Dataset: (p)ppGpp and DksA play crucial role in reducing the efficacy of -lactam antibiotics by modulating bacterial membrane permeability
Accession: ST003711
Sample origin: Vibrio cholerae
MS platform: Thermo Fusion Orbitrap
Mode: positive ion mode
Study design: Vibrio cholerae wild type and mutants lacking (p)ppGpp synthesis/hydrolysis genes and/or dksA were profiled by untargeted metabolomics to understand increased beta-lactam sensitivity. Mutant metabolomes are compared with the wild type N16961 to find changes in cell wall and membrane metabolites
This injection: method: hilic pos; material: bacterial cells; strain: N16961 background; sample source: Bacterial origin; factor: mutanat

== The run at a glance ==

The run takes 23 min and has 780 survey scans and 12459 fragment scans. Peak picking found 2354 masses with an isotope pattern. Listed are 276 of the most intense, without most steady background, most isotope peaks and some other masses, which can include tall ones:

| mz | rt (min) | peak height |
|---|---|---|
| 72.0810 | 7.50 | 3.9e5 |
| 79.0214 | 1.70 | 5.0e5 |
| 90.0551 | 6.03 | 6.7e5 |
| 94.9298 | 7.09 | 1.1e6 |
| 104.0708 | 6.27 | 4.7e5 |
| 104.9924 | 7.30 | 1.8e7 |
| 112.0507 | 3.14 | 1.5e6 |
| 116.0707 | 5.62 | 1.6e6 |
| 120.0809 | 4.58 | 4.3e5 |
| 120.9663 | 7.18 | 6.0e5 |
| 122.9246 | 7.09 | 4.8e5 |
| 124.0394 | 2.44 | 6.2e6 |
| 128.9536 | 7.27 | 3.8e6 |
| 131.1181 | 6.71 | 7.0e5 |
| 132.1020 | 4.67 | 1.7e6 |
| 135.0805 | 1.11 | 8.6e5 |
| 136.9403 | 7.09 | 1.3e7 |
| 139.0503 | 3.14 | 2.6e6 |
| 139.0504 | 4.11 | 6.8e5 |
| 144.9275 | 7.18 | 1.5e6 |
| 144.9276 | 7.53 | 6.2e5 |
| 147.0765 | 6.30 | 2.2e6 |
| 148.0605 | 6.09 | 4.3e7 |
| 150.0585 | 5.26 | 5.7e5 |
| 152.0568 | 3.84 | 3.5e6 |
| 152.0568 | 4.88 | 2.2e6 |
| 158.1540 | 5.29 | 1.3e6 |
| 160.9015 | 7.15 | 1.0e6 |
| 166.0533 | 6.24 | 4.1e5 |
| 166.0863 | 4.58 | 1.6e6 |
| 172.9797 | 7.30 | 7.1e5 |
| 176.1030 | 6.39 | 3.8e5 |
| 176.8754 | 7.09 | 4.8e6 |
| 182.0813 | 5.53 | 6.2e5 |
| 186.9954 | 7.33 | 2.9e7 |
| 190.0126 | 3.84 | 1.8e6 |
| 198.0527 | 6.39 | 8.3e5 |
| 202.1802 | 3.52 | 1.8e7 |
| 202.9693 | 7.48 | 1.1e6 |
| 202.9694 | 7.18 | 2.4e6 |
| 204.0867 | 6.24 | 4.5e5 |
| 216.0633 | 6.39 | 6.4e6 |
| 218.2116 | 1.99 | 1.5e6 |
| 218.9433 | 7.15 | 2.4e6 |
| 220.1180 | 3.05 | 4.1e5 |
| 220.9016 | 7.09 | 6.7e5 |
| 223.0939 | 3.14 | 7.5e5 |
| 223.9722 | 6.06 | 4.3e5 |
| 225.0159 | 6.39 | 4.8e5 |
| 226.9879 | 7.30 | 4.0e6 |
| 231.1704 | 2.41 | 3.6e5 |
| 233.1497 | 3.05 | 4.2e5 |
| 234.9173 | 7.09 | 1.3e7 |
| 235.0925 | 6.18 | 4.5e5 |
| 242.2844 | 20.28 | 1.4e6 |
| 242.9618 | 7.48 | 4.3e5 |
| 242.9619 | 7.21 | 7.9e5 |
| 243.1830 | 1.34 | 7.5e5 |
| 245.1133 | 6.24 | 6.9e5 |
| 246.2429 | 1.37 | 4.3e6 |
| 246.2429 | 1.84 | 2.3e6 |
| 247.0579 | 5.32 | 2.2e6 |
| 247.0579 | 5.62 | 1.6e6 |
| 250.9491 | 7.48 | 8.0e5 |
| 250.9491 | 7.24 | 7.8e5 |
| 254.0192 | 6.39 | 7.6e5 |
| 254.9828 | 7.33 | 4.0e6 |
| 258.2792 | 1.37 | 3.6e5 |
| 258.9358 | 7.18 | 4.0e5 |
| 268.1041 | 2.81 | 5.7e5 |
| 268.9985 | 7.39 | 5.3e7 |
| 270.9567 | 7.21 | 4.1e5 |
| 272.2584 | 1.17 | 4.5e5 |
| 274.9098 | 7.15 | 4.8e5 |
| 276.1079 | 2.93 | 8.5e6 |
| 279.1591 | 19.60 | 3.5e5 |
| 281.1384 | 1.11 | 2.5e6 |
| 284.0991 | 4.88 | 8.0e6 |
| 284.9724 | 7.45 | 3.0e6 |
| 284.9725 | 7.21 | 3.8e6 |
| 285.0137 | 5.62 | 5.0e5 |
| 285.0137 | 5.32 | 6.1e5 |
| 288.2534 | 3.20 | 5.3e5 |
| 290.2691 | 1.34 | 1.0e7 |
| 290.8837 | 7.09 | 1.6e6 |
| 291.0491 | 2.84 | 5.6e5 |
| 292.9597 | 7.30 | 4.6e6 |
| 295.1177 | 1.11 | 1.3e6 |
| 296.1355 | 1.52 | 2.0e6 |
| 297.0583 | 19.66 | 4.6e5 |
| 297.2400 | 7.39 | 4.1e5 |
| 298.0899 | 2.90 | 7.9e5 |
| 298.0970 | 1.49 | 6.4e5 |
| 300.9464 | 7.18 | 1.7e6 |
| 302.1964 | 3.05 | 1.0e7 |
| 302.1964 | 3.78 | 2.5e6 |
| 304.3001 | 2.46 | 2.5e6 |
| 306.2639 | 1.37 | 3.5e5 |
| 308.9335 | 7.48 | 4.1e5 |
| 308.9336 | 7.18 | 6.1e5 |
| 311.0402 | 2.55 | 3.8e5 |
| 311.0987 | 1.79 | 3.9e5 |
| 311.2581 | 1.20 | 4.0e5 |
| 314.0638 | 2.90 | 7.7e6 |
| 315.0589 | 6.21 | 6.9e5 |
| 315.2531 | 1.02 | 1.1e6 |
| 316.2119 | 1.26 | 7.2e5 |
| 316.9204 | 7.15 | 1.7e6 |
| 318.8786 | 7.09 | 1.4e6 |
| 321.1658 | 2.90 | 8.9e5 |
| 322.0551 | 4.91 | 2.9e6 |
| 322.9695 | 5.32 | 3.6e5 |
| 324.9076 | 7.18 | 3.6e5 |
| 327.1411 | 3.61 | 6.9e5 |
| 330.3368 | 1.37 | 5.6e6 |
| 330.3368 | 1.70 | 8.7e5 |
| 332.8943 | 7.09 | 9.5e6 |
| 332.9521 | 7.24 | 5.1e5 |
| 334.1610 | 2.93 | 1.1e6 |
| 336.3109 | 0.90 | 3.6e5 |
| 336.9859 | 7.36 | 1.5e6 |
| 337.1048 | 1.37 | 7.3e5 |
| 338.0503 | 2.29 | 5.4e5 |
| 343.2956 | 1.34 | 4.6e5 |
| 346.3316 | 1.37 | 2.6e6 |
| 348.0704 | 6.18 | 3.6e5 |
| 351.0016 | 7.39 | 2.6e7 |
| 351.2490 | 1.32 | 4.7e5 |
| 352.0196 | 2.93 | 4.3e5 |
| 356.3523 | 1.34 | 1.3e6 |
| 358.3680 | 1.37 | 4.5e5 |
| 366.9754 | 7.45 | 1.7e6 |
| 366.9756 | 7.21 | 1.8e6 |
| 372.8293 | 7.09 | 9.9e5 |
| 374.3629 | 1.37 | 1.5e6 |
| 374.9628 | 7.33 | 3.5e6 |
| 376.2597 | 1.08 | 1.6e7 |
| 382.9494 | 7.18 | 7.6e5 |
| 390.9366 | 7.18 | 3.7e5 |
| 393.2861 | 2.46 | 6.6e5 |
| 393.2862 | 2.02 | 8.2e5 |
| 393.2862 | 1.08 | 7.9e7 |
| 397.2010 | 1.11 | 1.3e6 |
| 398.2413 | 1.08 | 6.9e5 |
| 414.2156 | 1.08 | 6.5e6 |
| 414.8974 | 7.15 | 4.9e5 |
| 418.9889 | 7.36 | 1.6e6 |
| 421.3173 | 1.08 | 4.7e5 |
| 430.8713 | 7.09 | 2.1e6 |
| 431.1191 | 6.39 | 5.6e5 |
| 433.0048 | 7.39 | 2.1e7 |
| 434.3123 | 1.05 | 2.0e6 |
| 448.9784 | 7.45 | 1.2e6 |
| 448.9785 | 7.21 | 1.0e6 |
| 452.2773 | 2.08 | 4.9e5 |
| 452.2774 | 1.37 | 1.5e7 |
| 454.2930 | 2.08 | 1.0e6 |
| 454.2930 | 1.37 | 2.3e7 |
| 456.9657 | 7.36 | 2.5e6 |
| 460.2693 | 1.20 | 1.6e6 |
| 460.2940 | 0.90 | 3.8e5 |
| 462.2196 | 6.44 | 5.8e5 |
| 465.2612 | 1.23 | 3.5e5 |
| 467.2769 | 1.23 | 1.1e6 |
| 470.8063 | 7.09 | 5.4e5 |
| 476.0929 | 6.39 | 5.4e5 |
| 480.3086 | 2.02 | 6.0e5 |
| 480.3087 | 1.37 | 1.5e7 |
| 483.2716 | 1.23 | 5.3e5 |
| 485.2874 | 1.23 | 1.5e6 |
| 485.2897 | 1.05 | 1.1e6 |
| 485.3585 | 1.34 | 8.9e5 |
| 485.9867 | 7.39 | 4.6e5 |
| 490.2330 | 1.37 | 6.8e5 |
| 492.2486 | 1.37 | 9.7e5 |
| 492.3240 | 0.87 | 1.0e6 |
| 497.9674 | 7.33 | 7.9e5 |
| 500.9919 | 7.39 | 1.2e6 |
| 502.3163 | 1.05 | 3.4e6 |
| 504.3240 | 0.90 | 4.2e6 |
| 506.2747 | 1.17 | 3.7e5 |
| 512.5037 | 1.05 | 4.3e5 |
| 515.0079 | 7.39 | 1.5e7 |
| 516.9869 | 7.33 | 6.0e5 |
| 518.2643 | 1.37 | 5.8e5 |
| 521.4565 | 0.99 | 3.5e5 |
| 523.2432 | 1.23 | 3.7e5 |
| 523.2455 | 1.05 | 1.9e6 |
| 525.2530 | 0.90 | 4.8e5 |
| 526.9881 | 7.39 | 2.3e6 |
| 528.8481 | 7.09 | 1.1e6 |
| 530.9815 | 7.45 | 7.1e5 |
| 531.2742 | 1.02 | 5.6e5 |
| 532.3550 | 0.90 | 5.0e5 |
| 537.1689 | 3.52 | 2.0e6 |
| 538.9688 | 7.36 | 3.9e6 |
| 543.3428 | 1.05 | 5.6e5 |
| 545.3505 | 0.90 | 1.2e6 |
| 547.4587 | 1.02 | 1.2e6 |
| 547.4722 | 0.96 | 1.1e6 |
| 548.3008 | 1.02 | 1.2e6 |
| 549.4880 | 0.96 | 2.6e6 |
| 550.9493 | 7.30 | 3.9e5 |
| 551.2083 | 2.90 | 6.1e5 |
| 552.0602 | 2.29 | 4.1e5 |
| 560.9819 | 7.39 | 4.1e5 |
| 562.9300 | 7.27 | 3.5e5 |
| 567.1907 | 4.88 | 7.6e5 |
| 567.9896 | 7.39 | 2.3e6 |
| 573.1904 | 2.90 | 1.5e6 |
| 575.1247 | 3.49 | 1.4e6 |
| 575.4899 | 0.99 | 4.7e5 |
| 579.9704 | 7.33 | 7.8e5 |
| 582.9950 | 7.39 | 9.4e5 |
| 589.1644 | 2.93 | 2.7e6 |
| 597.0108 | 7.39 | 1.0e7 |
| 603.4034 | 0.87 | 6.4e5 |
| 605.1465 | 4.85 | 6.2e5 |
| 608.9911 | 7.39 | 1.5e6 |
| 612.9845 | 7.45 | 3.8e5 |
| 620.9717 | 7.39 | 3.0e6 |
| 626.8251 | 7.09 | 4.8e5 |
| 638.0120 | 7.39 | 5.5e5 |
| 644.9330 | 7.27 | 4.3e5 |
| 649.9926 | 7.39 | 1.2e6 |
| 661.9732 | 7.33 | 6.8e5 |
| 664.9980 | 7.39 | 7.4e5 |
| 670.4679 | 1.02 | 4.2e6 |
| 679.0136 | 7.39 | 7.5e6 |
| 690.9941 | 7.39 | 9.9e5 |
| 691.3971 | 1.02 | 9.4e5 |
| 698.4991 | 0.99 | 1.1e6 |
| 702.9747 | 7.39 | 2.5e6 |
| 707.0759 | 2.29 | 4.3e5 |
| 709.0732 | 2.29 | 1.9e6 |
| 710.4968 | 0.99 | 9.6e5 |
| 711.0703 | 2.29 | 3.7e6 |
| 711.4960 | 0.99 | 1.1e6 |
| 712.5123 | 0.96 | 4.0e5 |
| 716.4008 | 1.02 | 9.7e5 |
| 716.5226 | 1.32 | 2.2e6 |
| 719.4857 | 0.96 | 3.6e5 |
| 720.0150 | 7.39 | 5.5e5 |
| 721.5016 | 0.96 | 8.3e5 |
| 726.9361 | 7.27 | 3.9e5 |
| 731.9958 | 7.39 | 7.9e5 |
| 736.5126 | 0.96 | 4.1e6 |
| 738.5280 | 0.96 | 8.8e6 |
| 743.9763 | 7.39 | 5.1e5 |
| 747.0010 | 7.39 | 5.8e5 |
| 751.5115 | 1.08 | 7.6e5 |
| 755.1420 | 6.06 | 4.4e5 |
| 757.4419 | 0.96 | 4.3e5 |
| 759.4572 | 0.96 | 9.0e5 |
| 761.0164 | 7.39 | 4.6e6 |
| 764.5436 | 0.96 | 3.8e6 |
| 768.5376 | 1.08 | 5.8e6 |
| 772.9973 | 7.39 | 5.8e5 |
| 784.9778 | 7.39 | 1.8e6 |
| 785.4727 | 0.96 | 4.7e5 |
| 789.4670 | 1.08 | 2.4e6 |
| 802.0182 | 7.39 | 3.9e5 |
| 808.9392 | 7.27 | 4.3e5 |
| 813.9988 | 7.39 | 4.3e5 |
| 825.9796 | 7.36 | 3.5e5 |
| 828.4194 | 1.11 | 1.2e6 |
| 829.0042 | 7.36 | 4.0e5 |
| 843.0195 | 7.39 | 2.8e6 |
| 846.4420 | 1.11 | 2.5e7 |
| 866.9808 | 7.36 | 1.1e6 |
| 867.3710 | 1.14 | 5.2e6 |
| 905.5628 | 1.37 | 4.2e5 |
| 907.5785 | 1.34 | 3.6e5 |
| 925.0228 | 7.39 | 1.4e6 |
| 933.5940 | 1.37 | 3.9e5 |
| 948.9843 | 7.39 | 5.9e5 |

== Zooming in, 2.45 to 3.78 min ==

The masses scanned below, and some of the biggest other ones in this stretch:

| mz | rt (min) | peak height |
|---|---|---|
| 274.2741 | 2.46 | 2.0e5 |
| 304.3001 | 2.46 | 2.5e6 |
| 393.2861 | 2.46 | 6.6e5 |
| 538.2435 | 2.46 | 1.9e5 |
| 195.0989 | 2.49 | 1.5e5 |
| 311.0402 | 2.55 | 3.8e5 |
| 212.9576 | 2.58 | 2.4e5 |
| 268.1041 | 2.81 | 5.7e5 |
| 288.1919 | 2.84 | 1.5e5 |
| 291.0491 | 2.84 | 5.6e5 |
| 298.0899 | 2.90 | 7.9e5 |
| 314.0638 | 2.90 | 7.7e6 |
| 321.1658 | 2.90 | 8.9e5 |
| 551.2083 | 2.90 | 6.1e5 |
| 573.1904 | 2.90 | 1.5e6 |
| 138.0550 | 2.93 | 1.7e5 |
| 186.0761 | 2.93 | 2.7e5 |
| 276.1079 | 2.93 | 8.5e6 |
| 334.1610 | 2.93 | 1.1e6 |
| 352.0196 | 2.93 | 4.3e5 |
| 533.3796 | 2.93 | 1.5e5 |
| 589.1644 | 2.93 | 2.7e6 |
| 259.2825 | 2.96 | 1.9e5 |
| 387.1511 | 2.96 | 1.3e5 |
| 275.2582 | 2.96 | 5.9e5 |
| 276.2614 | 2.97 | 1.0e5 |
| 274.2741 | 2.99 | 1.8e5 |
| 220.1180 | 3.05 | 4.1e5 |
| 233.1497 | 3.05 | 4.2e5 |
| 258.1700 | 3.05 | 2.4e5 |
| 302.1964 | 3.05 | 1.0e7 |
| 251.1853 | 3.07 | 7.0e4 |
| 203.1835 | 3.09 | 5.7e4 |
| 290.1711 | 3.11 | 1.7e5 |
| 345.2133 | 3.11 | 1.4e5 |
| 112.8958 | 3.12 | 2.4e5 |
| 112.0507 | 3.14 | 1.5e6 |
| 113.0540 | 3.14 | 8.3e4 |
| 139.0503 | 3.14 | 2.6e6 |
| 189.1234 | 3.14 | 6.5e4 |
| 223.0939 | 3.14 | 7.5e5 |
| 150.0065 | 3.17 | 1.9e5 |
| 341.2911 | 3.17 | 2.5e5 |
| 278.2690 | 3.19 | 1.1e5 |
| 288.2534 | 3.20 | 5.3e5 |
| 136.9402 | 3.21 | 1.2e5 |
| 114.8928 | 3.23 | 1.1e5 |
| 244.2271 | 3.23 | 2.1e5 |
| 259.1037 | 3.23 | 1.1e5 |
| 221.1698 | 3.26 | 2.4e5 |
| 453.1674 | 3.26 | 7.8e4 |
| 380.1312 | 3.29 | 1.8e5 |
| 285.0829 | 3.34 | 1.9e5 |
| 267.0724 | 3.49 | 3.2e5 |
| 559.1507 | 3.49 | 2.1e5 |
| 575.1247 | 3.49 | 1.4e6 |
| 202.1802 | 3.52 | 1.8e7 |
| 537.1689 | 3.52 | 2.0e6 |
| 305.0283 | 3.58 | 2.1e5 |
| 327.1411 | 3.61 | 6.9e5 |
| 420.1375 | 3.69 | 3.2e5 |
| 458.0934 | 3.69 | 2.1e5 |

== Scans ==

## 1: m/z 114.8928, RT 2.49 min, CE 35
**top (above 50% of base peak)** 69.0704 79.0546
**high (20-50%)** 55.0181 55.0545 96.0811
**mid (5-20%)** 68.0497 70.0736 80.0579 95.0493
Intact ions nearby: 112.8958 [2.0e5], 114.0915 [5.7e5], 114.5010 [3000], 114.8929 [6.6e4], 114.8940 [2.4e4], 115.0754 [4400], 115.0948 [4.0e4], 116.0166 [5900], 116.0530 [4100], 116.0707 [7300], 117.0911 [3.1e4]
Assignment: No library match. No confident formula. The spectrum may be mixed.

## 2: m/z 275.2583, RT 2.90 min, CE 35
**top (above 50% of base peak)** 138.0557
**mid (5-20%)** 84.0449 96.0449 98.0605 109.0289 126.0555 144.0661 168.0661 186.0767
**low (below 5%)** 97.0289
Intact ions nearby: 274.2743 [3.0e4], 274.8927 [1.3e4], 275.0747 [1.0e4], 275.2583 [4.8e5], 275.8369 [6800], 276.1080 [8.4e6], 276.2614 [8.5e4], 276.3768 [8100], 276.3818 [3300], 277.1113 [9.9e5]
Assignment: C16H35O3+; most likely C16H34O3 as [M+H]+. No structure assigned. Much of the strong signal is not assigned to this ion.

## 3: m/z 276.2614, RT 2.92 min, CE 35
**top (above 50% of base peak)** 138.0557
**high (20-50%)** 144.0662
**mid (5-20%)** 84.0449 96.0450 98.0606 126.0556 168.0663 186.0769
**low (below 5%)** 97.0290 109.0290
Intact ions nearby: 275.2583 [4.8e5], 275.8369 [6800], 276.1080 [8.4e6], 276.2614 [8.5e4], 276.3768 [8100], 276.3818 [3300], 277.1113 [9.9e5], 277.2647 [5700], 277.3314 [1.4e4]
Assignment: Best ion formula, uncertain: C16H35O3+. What was isolated is the M+1 isotope of that ion. The spectrum may be mixed.

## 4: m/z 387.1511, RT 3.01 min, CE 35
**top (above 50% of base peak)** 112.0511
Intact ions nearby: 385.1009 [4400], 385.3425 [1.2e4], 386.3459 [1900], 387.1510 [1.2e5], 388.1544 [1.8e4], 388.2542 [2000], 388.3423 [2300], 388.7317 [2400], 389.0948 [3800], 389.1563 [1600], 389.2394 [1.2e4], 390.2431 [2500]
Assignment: Best ion formula, uncertain: C15H23N4O8+. (p = 0.51).
Annotated peaks: 112.0511: C4H6N3O+

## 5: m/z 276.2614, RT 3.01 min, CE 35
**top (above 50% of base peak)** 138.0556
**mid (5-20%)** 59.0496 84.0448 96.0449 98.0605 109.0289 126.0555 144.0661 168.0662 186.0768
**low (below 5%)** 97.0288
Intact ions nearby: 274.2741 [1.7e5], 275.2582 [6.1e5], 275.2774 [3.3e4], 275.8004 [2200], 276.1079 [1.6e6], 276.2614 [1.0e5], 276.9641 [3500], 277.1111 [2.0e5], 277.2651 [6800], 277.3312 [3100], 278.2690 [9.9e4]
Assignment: Composition C16H35O3+; not identified further. What was isolated is the M+1 isotope of that ion. The spectrum may be mixed.

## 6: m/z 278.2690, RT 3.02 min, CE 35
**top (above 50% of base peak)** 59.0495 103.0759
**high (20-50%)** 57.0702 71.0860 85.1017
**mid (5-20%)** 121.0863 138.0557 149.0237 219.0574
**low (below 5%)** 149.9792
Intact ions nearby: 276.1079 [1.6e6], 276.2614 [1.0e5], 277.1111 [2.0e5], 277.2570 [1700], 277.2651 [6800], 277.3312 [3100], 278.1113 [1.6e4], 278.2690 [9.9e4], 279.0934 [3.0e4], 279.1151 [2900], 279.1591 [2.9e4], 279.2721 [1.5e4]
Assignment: Tentatively 1-[2-(2-methoxyethoxy)ethoxy]decane, CCCCCCCCCCOCCOCCOC or a related isomer (C15H32O3, [M+NH4]+). (p = 0.52).
Annotated peaks: 57.0702: C4H9+ | 59.0495: C3H7O+ | 71.0860: C5H11+ | 85.1017: C6H13+ | 103.0759: C5H11O2+ | 121.0863: C5H13O3+ loss of C10H23N

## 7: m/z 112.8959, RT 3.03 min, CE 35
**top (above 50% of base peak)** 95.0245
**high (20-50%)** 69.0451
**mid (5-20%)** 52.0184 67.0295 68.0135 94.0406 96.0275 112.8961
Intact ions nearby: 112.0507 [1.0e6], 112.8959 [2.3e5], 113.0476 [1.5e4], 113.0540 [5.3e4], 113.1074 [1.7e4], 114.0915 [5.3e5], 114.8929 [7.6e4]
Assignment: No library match. No confident formula.

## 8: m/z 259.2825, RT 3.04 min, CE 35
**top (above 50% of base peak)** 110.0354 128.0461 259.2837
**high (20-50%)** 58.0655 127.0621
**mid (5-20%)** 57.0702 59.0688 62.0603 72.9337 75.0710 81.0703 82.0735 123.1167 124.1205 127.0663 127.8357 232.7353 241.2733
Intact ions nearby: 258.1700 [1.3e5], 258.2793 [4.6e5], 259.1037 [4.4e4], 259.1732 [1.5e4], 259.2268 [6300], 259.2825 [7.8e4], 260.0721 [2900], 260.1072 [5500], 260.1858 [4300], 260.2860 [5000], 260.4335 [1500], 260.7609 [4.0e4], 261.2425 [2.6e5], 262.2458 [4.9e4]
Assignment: Composition C16H36NO+; not identified further. What was isolated is the M+1 isotope of that ion.

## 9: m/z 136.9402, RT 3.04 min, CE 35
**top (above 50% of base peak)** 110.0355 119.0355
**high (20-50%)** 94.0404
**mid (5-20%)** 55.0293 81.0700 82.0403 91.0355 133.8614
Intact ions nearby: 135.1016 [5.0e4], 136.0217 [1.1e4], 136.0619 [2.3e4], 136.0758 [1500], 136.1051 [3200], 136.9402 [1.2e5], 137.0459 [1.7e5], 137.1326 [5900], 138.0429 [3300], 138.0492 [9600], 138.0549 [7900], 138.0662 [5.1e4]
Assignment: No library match. No confident formula. The spectrum may be mixed.

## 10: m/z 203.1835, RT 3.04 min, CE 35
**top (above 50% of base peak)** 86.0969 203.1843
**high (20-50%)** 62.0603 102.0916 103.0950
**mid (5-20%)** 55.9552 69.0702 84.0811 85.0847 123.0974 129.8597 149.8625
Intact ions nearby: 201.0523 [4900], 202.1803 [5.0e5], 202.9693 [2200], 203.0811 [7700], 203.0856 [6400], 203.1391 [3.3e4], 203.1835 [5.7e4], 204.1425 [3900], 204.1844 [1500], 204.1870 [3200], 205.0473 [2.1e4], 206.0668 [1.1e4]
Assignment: Tentatively 4-Hydroxy-1-(2-hydroxyethyl)-2,2,6,6-tetramethylpiperidine, CC1(C)CC(O)CC(C)(C)N1CCO (C11H23NO2, [M+H]+). (p = 0.66) Likely class: Piperidines. What was isolated is the M+1 isotope of that ion.

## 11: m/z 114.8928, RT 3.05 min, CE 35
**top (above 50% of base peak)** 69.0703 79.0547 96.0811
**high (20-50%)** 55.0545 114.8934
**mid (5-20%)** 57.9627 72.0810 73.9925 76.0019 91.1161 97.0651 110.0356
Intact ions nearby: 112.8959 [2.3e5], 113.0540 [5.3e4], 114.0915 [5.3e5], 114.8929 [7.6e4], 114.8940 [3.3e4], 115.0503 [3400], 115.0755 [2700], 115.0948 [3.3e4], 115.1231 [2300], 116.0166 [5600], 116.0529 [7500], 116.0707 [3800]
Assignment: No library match. No confident formula. The spectrum may be mixed.

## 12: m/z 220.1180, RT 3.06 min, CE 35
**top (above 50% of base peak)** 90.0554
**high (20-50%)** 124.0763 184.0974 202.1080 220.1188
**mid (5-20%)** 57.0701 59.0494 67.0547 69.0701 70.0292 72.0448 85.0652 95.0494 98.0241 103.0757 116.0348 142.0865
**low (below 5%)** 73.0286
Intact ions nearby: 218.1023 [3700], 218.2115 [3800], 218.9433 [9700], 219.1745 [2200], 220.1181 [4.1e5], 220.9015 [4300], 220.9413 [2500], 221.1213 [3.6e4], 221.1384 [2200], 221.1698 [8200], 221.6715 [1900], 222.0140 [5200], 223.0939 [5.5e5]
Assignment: Putatively pantothenic acid (C9H17NO5, [M+H]+): CC(C)(CO)C(O)C(=O)NCCC(=O)O.
Annotated peaks: 57.0701: C4H9+ loss of C5H9NO5 | 59.0494: C3H7O+ loss of C6H11NO4 | 67.0547: C5H7+ loss of C4H11NO5 | 69.0701: C5H9+ loss of C4H9NO5 | 70.0292: C3H4NO+ loss of C6H14O4 | 72.0448: C3H6NO+ loss of C6H12O4 | 73.0286: C3H5O2+ loss of C6H13NO3 | 85.0652: C5H9O+ loss of C4H9NO4 | 90.0554: C3H8NO2+ loss of C6H10O3 | 95.0494: C6H7O+ | 98.0241: C4H4NO2+ | 103.0757: C5H11O2+ from *C(O)C(C)(C)CO | 116.0348: C4H6NO3+ from *C(=O)NCCC(=O)O | 124.0763: C7H10NO+ | 142.0865: C7H12NO2+ loss of C2H6O3 | 184.0974: C9H14NO3+ loss of 2 H2O | 202.1080: C9H16NO4+ loss of H2O | 220.1188: precursor

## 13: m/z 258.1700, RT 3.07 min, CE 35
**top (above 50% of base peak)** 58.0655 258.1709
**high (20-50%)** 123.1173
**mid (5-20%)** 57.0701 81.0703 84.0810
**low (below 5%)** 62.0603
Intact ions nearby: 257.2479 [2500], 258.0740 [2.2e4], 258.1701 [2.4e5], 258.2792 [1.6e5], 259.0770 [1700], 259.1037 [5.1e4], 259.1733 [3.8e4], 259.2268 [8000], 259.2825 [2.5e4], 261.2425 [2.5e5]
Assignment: Composition C13H24NO4+; not identified further. (p = 1.00).
Annotated peaks: 57.0701: C4H9+ | 58.0655: C3H8N+ | 62.0603: C2H8NO+ loss of C11H16O3 | 81.0703: C6H9+ loss of C7H15NO4 | 84.0810: C5H10N+ loss of C8H14O4 | 123.1173: C9H15+ loss of C4H9NO4 | 258.1709: precursor

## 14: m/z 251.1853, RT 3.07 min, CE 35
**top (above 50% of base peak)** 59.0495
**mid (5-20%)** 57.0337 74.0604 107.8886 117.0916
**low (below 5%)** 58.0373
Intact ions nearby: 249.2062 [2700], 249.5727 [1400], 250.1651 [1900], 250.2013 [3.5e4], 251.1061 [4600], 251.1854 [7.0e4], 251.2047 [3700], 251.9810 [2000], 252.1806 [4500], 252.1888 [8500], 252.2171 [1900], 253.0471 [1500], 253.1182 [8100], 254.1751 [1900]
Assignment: Tentatively Tetrapropylene glycol, CC(O)COC(C)COC(C)COC(C)CO or a related isomer (C12H26O5, [M+H]+). (p = 0.51). Likely class: Organooxygen compounds.
Annotated peaks: 57.0337: C3H5O+ | 59.0495: C3H7O+ loss of C9H20O4 | 117.0916: C6H13O2+ loss of C6H14O3
Structure candidates for C12H26O5 [M+H]+, most likely first: 0.38 Tetrapropylene glycol, CC(O)COC(C)COC(C)COC(C)CO | 0.07 CC(O)COCC(C)OC(C)COCC(C)O | 0.06 1-[2-[2-(2-hydroxypropoxy)propoxy]propoxy]propan-2-ol, CC(O)COCC(C)OCC(C)OCC(C)O | 0.04 3-[3-[3-(3-hydroxypropoxy)propoxy]propoxy]propan-1-ol, OCCCOCCCOCCCOCCCO | 0.45 other

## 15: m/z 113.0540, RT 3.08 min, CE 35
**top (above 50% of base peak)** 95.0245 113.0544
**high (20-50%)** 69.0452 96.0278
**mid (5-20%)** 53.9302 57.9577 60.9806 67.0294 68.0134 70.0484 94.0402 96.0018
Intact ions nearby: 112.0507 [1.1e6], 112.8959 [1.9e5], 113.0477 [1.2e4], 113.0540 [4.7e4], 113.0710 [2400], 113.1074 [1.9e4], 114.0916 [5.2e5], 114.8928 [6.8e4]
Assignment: Likely Cytosine, N=c1ccnc(O)[nH]1 (C4H5N3O, [M+H]+). What was isolated is the M+1 isotope of that ion. (p = 0.85) The spectrum may be mixed.

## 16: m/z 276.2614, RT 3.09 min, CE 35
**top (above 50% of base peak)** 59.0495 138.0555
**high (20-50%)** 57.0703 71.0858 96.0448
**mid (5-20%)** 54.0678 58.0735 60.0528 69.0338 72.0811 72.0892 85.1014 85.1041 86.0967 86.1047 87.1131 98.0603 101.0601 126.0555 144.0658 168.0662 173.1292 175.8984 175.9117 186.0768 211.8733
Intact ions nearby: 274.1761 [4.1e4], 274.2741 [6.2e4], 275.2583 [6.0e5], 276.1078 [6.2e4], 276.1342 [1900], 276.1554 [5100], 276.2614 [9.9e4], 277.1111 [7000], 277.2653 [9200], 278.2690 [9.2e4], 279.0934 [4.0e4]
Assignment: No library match. No confident formula.

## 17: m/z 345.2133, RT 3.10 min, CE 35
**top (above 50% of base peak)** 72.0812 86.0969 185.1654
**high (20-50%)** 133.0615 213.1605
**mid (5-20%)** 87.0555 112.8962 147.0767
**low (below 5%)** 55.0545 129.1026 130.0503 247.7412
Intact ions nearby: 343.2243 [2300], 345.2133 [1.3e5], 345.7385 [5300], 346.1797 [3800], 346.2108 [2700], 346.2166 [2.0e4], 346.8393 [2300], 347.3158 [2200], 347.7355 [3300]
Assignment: C15H29N4O5+; most likely C15H28N4O5 as [M+H]+. No structure assigned. (p = 0.98). Likely class: Polypeptides.
Annotated peaks: 55.0545: C4H7+ | 72.0812: C4H10N+ | 86.0969: C5H12N+ | 87.0555: C3H7N2O+ | 129.1026: C6H13N2O+ | 130.0503: C5H8NO3+ | 133.0615: C4H9N2O3+ | 147.0767: C5H11N2O3+ loss of C10H18N2O2 | 185.1654: C10H21N2O+ loss of C5H8N2O4 | 213.1605: C11H21N2O2+ loss of C4H8N2O3
Structure candidates for C15H28N4O5 [M+H]+, most likely first: 0.21 Val-Leu-Asn, CC(C)CC(NC(=O)C(N)C(C)C)C(=O)NC(CC(N)=O)C(=O)O | 0.08 Val-Ile-Asn, CCC(C)C(NC(=O)C(N)C(C)C)C(=O)NC(CC(N)=O)C(=O)O | 0.71 other

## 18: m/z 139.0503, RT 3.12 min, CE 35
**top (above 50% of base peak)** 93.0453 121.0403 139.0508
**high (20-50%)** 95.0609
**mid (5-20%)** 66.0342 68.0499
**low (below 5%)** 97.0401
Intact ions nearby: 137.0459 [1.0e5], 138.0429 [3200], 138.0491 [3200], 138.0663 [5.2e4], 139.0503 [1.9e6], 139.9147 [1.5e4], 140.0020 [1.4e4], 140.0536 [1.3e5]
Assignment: Level 2: Urocanic acid | C6H6N2O2 | [M+H]+ | O=C(O)C=Cc1c[nH]cn1 Stereochemistry is not determined.
Annotated peaks: 66.0342: C4H4N+ loss of C2H3NO2 | 68.0499: C4H6N+ loss of C2HNO2 | 93.0453: C5H5N2+ loss of CH2O2 | 95.0609: C5H7N2+ loss of CO2 | 97.0401: C4H5N2O+ loss of C2H2O | 121.0403: C6H5N2O+ loss of H2O | 139.0508: precursor

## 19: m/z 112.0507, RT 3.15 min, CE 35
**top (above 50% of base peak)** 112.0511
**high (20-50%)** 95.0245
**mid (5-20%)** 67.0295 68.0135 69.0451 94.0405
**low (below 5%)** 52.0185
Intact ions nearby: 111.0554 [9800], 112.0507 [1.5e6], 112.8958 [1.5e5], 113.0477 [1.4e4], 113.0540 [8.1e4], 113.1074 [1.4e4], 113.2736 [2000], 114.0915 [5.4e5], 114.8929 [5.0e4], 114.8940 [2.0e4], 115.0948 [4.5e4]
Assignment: [M+H]+ of Cytosine (C4H5N3O); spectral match. c1(=N)ccnc(O)[nH]1.
Annotated peaks: 52.0185: C3H2N+ loss of CH4N2O | 67.0295: C3H3N2+ loss of CH3NO | 68.0135: C3H2NO+ loss of CH4N2 | 69.0451: C3H5N2+ loss of HNCO | 94.0405: C4H4N3+ loss of H2O | 95.0245: C4H3N2O+ loss of NH3 | 112.0511: precursor

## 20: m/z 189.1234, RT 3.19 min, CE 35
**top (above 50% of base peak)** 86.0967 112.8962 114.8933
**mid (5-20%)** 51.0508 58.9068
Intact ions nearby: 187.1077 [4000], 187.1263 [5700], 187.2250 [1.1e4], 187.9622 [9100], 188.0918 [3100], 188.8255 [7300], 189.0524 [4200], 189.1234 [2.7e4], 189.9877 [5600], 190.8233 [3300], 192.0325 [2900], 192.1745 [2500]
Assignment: Best ion formula, uncertain: C8H17N2O3+. May be an in-source fragment. Much of the strong signal is not assigned to this ion.

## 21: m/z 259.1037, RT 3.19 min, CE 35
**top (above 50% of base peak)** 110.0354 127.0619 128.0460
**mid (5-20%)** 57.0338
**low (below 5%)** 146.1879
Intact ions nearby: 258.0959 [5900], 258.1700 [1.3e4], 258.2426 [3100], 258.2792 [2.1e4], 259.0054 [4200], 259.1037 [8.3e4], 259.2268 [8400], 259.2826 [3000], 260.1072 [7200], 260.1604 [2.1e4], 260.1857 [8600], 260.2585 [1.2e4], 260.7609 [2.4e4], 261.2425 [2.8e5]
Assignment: Tentatively Acadesine, NC(=O)c1ncn(C2OC(CO)C(O)C2O)c1N (C9H14N4O5, [M+H]+). (p = 0.64).
Annotated peaks: 57.0338: C3H5O+ | 110.0354: C4H4N3O+ loss of C5H11NO4 | 127.0619: C4H7N4O+ loss of C5H8O4 | 128.0460: C4H6N3O2+ loss of C5H9NO3
Structure candidates for C9H14N4O5 [M+H]+, most likely first: 0.64 Acadesine, NC(=O)c1ncn(C2OC(CO)C(O)C2O)c1N | 0.36 other

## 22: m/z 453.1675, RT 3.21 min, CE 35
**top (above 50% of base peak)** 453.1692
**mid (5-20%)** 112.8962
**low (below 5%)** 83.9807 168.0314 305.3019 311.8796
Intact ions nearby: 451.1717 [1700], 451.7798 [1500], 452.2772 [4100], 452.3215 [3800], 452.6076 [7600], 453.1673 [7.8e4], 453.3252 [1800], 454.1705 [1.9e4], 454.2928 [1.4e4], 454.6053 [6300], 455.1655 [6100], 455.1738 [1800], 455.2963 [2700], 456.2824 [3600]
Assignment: Best ion formula, uncertain: C24H30KO6+. Another ion of the same compound would help confirm this.

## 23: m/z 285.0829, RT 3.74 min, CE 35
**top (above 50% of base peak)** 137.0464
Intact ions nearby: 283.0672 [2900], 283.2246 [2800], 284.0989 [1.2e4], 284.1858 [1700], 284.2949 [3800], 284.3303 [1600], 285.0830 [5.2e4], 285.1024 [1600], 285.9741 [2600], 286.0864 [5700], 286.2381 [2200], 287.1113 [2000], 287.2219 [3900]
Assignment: Composition C10H13N4O6+; not identified further. (p = 0.93).
Annotated peaks: 137.0464: C5H5N4O+ loss of C5H8O5

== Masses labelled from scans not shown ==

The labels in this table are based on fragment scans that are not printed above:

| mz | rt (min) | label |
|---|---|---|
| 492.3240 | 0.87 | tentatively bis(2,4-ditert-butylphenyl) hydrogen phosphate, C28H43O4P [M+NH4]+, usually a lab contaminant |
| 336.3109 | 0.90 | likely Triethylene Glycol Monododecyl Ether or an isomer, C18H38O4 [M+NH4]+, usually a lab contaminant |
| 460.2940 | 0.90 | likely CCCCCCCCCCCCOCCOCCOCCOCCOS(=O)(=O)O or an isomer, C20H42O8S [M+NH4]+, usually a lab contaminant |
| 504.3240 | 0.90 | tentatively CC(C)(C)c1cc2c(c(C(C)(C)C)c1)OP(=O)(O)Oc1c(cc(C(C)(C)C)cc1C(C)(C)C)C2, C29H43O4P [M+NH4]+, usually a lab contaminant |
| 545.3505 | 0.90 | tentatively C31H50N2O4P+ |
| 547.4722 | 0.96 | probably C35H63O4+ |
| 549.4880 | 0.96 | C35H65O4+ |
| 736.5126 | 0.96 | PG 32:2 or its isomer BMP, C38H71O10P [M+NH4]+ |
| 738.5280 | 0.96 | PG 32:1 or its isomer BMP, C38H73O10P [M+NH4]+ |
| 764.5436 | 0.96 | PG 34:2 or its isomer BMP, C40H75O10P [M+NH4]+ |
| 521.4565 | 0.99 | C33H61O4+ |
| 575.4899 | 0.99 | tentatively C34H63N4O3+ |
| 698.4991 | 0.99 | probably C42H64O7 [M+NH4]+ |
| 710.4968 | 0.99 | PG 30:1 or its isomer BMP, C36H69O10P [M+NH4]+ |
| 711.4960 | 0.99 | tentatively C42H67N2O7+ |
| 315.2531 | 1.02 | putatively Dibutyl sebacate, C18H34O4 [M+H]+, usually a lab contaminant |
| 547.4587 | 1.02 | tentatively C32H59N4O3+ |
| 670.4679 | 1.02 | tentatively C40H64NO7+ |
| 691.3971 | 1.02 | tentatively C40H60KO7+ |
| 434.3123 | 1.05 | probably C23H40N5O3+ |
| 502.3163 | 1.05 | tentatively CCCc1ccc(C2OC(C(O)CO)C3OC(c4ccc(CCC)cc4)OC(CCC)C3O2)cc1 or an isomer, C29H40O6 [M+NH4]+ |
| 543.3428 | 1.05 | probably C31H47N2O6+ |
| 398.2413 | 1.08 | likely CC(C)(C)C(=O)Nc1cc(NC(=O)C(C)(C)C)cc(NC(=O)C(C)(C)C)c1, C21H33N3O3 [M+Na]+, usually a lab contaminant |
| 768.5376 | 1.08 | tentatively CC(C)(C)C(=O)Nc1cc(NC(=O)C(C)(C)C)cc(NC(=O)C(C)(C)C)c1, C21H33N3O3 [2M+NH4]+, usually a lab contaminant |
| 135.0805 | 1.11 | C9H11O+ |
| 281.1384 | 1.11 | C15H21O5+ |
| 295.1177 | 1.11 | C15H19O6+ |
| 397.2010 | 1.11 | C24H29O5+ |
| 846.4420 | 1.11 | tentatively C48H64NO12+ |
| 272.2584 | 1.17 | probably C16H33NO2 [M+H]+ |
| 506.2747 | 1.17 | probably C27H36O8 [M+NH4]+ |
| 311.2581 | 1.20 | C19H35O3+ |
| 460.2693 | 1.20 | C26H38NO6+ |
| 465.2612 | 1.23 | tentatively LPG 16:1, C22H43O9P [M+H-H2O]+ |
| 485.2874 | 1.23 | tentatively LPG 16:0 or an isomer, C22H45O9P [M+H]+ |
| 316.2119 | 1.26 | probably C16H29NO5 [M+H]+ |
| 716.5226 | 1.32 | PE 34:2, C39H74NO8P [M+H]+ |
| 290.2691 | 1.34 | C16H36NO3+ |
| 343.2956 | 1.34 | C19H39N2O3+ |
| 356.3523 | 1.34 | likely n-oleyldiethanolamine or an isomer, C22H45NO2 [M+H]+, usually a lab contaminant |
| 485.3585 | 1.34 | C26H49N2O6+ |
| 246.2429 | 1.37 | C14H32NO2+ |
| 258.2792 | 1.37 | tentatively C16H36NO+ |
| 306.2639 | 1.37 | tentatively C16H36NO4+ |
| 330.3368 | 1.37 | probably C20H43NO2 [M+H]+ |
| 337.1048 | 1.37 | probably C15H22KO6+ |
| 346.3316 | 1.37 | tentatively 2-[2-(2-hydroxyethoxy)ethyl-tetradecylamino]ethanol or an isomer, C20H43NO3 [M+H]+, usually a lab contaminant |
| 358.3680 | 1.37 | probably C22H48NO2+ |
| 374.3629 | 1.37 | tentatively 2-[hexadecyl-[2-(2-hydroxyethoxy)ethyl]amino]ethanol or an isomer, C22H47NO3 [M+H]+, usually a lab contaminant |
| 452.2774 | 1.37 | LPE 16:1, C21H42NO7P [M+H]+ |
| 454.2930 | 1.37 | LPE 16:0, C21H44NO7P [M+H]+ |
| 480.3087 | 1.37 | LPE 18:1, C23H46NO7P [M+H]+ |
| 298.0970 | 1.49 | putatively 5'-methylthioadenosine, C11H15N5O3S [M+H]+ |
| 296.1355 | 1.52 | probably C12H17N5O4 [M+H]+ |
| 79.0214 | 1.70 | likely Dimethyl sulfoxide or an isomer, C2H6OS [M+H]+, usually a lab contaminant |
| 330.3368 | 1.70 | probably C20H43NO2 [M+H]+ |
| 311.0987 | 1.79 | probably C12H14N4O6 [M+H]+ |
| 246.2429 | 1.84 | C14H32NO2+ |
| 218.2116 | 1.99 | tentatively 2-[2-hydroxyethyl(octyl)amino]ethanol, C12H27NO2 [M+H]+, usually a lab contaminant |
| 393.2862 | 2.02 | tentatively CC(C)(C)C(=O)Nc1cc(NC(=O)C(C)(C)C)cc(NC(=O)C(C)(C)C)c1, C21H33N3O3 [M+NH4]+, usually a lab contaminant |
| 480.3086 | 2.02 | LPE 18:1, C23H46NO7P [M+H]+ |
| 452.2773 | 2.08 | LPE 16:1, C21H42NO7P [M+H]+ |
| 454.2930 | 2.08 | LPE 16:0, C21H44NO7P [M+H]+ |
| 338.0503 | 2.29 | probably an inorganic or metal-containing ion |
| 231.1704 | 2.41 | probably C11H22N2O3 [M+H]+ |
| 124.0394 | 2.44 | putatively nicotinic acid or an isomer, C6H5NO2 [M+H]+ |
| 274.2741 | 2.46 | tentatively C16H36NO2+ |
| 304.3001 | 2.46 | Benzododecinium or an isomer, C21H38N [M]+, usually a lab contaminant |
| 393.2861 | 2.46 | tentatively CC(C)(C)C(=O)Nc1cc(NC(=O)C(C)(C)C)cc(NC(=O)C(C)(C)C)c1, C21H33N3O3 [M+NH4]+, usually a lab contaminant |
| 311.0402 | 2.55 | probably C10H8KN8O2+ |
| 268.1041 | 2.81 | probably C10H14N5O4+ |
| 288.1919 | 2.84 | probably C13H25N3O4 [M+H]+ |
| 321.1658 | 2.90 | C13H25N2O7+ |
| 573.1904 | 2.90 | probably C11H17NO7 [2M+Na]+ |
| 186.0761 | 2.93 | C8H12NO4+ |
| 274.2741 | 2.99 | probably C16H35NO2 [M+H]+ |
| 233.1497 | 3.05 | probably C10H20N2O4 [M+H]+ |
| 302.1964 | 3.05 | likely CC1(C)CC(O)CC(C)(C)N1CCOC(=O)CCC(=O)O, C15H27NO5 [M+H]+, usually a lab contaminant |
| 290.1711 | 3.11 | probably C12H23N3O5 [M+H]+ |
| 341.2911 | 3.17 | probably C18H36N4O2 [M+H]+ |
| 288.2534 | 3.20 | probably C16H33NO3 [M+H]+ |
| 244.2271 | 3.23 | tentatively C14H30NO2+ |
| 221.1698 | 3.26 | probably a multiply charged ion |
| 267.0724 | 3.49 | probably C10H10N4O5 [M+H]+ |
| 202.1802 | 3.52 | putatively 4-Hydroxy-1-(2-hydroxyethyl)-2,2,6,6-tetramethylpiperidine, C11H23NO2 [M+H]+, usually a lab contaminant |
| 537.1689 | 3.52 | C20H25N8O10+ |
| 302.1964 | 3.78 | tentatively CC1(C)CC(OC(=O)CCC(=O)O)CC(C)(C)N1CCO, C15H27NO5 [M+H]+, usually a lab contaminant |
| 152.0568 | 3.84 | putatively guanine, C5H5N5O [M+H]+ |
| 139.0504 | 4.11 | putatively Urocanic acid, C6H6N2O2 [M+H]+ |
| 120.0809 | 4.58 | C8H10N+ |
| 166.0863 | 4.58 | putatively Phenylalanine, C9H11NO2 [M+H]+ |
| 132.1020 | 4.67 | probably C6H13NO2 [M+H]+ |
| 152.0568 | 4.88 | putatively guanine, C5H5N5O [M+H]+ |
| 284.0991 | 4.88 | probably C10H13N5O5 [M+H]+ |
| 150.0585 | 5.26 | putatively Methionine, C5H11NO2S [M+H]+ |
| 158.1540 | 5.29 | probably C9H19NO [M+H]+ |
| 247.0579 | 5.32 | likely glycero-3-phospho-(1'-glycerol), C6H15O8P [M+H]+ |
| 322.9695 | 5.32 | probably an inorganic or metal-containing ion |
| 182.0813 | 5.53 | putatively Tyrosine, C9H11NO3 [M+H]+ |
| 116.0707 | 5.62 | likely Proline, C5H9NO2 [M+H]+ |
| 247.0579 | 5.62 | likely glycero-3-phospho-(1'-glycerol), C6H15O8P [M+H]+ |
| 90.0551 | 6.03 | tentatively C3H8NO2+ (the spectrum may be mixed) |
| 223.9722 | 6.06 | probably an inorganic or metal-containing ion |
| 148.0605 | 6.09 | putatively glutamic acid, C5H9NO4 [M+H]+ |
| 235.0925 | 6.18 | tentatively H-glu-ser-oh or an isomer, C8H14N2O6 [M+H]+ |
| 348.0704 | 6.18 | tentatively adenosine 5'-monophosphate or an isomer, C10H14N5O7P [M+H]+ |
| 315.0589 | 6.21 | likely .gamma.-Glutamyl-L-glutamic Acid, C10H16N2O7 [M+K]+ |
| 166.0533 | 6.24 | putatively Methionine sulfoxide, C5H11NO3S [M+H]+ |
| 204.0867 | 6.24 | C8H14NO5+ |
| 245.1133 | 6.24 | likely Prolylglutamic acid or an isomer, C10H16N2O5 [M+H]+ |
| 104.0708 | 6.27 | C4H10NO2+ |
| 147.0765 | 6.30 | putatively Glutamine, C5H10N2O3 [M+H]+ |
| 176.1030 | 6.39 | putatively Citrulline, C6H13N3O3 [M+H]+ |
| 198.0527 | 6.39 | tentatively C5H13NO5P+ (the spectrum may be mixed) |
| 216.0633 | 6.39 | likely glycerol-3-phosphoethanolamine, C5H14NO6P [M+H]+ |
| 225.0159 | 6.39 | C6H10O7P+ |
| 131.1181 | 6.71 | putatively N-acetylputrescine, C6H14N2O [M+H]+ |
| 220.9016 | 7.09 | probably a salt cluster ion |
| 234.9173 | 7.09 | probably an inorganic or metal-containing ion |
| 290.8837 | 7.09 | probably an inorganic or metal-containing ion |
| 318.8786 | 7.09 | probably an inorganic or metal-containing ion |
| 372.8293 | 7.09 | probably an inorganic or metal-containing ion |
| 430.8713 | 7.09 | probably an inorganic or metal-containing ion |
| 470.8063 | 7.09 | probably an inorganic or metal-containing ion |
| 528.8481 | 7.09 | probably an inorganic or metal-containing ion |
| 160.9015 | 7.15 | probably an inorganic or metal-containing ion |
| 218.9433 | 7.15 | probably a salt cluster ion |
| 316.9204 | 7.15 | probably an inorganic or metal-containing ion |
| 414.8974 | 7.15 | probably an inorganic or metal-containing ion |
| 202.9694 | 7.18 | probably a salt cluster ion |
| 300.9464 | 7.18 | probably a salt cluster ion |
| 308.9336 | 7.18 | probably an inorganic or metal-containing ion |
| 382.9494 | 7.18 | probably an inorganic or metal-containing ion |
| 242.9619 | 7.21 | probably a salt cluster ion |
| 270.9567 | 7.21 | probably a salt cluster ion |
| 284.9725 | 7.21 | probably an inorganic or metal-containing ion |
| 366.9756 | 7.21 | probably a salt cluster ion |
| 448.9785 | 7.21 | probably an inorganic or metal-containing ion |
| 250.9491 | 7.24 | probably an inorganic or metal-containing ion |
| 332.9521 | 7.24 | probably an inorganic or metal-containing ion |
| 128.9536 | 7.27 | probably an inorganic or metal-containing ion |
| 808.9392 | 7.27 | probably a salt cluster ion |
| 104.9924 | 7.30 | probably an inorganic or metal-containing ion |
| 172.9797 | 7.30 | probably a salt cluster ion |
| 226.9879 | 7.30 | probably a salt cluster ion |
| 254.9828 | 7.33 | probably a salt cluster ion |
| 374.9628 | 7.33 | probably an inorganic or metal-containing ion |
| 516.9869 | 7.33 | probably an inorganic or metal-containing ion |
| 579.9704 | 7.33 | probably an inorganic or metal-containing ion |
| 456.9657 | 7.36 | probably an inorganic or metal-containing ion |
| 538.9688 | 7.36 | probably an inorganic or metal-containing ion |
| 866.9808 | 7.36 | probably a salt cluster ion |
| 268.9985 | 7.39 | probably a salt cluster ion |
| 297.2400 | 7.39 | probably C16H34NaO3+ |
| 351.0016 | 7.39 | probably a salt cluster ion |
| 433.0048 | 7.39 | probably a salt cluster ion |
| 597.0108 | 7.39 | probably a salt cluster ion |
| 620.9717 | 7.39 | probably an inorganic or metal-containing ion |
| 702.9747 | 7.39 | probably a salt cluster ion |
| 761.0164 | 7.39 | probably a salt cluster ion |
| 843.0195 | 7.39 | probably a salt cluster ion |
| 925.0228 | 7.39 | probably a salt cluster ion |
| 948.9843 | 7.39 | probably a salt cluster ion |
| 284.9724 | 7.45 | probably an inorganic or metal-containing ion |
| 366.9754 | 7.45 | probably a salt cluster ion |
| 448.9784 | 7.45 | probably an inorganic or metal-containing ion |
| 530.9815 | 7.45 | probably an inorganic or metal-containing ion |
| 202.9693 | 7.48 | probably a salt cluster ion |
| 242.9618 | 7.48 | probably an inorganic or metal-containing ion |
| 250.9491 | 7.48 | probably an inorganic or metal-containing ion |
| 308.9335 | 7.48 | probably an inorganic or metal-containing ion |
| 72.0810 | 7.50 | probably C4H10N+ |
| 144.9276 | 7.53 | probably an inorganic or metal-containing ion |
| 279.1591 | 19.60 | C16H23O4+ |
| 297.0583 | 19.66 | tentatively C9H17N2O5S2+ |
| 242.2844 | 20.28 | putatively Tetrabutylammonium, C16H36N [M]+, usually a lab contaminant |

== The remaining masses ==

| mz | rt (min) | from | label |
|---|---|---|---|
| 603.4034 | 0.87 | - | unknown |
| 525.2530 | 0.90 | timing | probably [M+K]+ of the molecule that gives 504.3240 (C29H43O4P), usually a lab contaminant |
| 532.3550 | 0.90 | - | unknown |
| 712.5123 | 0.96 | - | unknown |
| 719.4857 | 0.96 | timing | probably [M+H]+ of the molecule that gives 736.5126 (PG 32:2 or its isomer BMP) |
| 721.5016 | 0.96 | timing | probably [M+H]+ of the molecule that gives 738.5280 (PG 32:1 or its isomer BMP) |
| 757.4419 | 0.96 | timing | probably [M+K]+ of the molecule that gives 736.5126 (PG 32:2 or its isomer BMP) |
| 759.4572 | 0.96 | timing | probably [M+K]+ of the molecule that gives 738.5280 (PG 32:1 or its isomer BMP) |
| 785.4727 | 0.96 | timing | probably [M+K]+ of the molecule that gives 764.5436 (PG 34:2 or its isomer BMP) |
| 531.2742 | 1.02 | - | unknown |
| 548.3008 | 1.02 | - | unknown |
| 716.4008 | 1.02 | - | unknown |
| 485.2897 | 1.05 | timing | probably [M+H]+ of the molecule that gives 502.3163 (C29H40O6) |
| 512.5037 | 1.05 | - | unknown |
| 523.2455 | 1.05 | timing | probably [M+K]+ of the molecule that gives 502.3163 (C29H40O6) |
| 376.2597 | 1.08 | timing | probably [M+H]+ of the molecule that gives 398.2413 (C21H33N3O3), usually a lab contaminant |
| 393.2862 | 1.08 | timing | probably [M+NH4]+ of the molecule that gives 398.2413 (C21H33N3O3), usually a lab contaminant |
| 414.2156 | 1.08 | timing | probably [M+K]+ of the molecule that gives 398.2413 (C21H33N3O3), usually a lab contaminant |
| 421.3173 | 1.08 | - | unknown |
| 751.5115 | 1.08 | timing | probably [2M+H]+ of the molecule that gives 398.2413 (C21H33N3O3), usually a lab contaminant |
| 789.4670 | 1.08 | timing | probably [2M+K]+ of the molecule that gives 398.2413 (C21H33N3O3), usually a lab contaminant |
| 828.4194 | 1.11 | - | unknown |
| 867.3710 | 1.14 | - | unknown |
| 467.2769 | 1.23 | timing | probably [M+H-H2O]+ of the molecule that gives 485.2874 (tentatively LPG 16:0 or an isomer) |
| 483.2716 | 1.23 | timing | probably [M+H]+ of the molecule that gives 465.2612 (tentatively LPG 16:1) |
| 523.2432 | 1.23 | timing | probably [M+K]+ of the molecule that gives 485.2874 (tentatively LPG 16:0 or an isomer) |
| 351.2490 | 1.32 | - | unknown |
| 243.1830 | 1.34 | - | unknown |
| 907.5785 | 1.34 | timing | probably [2M+H]+ of the molecule that gives 454.2930 (LPE 16:0) |
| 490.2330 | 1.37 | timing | probably [M+K]+ of the molecule that gives 452.2774 (LPE 16:1) |
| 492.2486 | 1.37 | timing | probably [M+K]+ of the molecule that gives 454.2930 (LPE 16:0) |
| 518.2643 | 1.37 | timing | probably [M+K]+ of the molecule that gives 480.3087 (LPE 18:1) |
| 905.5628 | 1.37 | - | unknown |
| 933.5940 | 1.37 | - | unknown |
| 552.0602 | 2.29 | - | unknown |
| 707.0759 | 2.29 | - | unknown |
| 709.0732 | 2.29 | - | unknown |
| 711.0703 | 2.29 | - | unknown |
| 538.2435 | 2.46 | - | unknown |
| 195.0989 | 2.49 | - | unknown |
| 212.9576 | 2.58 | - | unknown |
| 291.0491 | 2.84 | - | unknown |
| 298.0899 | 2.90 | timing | probably [M+Na]+ of the molecule that gives 573.1904 (C11H17NO7) |
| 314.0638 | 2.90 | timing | probably [M+K]+ of the molecule that gives 573.1904 (C11H17NO7) |
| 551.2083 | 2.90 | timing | probably [2M+H]+ of the molecule that gives 573.1904 (C11H17NO7) |
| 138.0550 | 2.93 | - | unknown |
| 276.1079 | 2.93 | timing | probably [M+H]+ of the molecule that gives 573.1904 (C11H17NO7) |
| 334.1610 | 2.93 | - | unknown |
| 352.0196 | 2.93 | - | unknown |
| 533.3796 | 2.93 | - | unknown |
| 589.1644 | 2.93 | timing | probably [2M+K]+ of the molecule that gives 573.1904 (C11H17NO7) |
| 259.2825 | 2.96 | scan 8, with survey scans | probably an isotope peak of 258.2793 |
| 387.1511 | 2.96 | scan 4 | tentatively C15H23N4O8+ |
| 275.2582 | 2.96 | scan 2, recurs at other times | probably C16H34O3 [M+H]+ (the spectrum may be mixed) (perhaps background, or a peak's tail) |
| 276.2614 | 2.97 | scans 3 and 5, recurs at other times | perhaps an isotope peak of C16H35O3+ (perhaps background, or a peak's tail) |
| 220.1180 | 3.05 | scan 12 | putatively pantothenic acid, C9H17NO5 [M+H]+ |
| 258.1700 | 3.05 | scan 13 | C13H24NO4+ |
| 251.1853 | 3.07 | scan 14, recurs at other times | tentatively Tetrapropylene glycol or an isomer, C12H26O5 [M+H]+, usually a lab contaminant (perhaps background, or a peak's tail) |
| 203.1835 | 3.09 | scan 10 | perhaps an isotope peak of C11H24NO2+ |
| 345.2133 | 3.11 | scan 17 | probably C15H28N4O5 [M+H]+ |
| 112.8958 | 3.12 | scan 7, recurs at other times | unknown (perhaps background, or a peak's tail) |
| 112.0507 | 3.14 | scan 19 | putatively Cytosine, C4H5N3O [M+H]+ |
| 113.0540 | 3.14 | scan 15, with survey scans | probably an isotope peak of 112.0507 |
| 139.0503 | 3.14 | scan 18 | putatively Urocanic acid, C6H6N2O2 [M+H]+ |
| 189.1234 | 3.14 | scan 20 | tentatively C8H17N2O3+ (the spectrum may be mixed) |
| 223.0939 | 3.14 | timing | probably [2M+H]+ of the molecule that gives 112.0507 (putatively Cytosine) |
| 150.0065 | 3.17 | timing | probably [M+K]+ of the molecule that gives 112.0507 (putatively Cytosine) |
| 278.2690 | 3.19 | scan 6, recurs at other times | tentatively 1-[2-(2-methoxyethoxy)ethoxy]decane or an isomer, C15H32O3 [M+NH4]+, usually a lab contaminant (perhaps background, or a peak's tail) |
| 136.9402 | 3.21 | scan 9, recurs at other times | unknown (perhaps background, or a peak's tail) |
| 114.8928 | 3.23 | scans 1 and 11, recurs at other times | unknown (perhaps background, or a peak's tail) |
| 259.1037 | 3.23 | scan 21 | tentatively Acadesine, C9H14N4O5 [M+H]+ |
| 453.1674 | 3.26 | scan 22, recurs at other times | tentatively C24H30KO6+ (perhaps background, or a peak's tail) |
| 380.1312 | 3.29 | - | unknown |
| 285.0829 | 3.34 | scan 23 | C10H13N4O6+ |
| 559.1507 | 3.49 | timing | probably [M+Na]+ of the molecule that gives 537.1689 (C20H24N8O10) |
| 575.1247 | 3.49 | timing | probably [M+K]+ of the molecule that gives 537.1689 (C20H24N8O10) |
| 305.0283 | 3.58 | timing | probably [M+K]+ of the molecule that gives 267.0724 (C10H10N4O5) |
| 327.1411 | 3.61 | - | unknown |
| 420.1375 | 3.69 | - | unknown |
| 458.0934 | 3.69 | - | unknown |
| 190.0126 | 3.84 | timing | probably [M+K]+ of the molecule that gives 152.0568 (putatively guanine) |
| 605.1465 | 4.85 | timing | probably [2M+K]+ of the molecule that gives 284.0991 (C10H13N5O5) |
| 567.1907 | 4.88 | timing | probably [2M+H]+ of the molecule that gives 284.0991 (C10H13N5O5) |
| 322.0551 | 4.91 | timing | probably [M+K]+ of the molecule that gives 284.0991 (C10H13N5O5) |
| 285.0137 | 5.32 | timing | probably [M+K]+ of the molecule that gives 247.0579 (likely glycero-3-phospho-(1'-glycerol)) |
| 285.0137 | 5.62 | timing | probably [M+K]+ of the molecule that gives 247.0579 (likely glycero-3-phospho-(1'-glycerol)) |
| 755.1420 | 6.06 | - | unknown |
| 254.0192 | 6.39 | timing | probably [M+K]+ of the molecule that gives 216.0633 (likely glycerol-3-phosphoethanolamine) |
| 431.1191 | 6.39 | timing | probably [2M+H]+ of the molecule that gives 216.0633 (likely glycerol-3-phosphoethanolamine) |
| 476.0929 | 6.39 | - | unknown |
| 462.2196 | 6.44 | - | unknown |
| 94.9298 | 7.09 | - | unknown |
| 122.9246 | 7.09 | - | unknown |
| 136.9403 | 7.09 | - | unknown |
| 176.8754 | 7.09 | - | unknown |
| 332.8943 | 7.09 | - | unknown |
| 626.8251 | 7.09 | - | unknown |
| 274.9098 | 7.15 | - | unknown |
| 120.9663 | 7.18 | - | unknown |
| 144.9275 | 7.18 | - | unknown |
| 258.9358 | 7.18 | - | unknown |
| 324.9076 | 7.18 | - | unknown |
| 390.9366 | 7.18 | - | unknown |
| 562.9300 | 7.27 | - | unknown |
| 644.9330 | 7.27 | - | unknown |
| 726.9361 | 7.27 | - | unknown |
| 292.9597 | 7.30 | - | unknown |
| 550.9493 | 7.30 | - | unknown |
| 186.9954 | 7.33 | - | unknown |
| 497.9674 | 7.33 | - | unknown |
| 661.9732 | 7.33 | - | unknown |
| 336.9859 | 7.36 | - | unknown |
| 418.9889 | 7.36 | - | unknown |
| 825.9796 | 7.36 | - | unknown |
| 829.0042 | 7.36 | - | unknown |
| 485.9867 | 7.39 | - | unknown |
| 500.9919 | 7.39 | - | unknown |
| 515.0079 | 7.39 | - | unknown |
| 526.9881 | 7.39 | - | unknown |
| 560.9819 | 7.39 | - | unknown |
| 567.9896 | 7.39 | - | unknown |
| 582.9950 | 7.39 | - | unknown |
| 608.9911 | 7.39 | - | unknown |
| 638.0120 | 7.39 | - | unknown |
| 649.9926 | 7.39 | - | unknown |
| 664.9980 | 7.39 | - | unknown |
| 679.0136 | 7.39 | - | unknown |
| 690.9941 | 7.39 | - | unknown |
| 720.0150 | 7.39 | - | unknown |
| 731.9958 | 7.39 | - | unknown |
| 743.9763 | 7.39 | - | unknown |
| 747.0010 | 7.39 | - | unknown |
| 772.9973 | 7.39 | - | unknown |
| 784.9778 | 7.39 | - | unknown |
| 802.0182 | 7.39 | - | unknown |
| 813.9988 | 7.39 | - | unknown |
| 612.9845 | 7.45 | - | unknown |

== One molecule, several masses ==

- At 0.90 min, 2 masses probably come from one molecule, tentatively CC(C)(C)c1cc2c(c(C(C)(C)C)c1)OP(=O)(O)Oc1c(cc(C(C)(C)C)cc1C(C)(C)C)C2 (C29H43O4P), usually a lab contaminant: 504.3240 [M+NH4]+ and 525.2530 [M+K]+.
- At 0.96 min, 3 masses probably come from one molecule, PG 32:1 or its isomer BMP (C38H73O10P): 738.5280 [M+NH4]+, 721.5016 [M+H]+ and 759.4572 [M+K]+.
- At 0.96 min, 3 masses probably come from one molecule, PG 32:2 or its isomer BMP (C38H71O10P): 736.5126 [M+NH4]+, 719.4857 [M+H]+ and 757.4419 [M+K]+.
- At 0.96 min, 2 masses probably come from one molecule, PG 34:2 or its isomer BMP (C40H75O10P): 764.5436 [M+NH4]+ and 785.4727 [M+K]+.
- At 1.05 min, 3 masses probably come from one molecule, tentatively CCCc1ccc(C2OC(C(O)CO)C3OC(c4ccc(CCC)cc4)OC(CCC)C3O2)cc1 or an isomer (C29H40O6): 502.3163 [M+NH4]+, 485.2897 [M+H]+ and 523.2455 [M+K]+.
- At 1.08 min, 6 masses probably come from one molecule, likely CC(C)(C)C(=O)Nc1cc(NC(=O)C(C)(C)C)cc(NC(=O)C(C)(C)C)c1 (C21H33N3O3), usually a lab contaminant: 398.2413 [M+Na]+, 376.2597 [M+H]+, 393.2862 [M+NH4]+, 414.2156 [M+K]+, 751.5115 [2M+H]+ and 789.4670 [2M+K]+.
- At 1.23 min, 3 masses probably come from one molecule, tentatively LPG 16:0 or an isomer (C22H45O9P): 485.2874 [M+H]+, 523.2432 [M+K]+ and 467.2769 [M+H-H2O]+.
- At 1.23 min, 2 masses probably come from one molecule, tentatively LPG 16:1 (C22H43O9P): 465.2612 [M+H-H2O]+ and 483.2716 [M+H]+.
- At 1.37 min, 3 masses probably come from one molecule, LPE 16:0 (C21H44NO7P): 454.2930 [M+H]+, 492.2486 [M+K]+ and 907.5785 [2M+H]+.
- At 1.37 min, 2 masses probably come from one molecule, LPE 16:1 (C21H42NO7P): 452.2774 [M+H]+ and 490.2330 [M+K]+.
- At 1.37 min, 2 masses probably come from one molecule, LPE 18:1 (C23H46NO7P): 480.3087 [M+H]+ and 518.2643 [M+K]+.
- At 2.90 min, 6 masses probably come from one molecule, C11H17NO7: 573.1904 [2M+Na]+, 276.1079 [M+H]+, 298.0899 [M+Na]+, 314.0638 [M+K]+, 551.2083 [2M+H]+ and 589.1644 [2M+K]+.
- At 3.14 min, 3 masses probably come from one molecule, putatively Cytosine (C4H5N3O): 112.0507 [M+H]+, 150.0065 [M+K]+ and 223.0939 [2M+H]+.
- At 3.49 min, 2 masses probably come from one molecule, C10H10N4O5: 267.0724 [M+H]+ and 305.0283 [M+K]+.
- At 3.52 min, 3 masses probably come from one molecule, C20H24N8O10: 537.1689 [M+H]+, 559.1507 [M+Na]+ and 575.1247 [M+K]+.
- At 3.84 min, 2 masses probably come from one molecule, putatively guanine (C5H5N5O): 152.0568 [M+H]+ and 190.0126 [M+K]+.
- At 4.88 min, 4 masses probably come from one molecule, C10H13N5O5: 284.0991 [M+H]+, 322.0551 [M+K]+, 567.1907 [2M+H]+ and 605.1465 [2M+K]+.
- At 5.32 min, 2 masses probably come from one molecule, likely glycero-3-phospho-(1'-glycerol) (C6H15O8P): 247.0579 [M+H]+ and 285.0137 [M+K]+.
- At 5.62 min, 2 masses probably come from one molecule, likely glycero-3-phospho-(1'-glycerol) (C6H15O8P): 247.0579 [M+H]+ and 285.0137 [M+K]+.
- At 6.39 min, 3 masses probably come from one molecule, likely glycerol-3-phosphoethanolamine (C5H14NO6P): 216.0633 [M+H]+, 254.0192 [M+K]+ and 431.1191 [2M+H]+.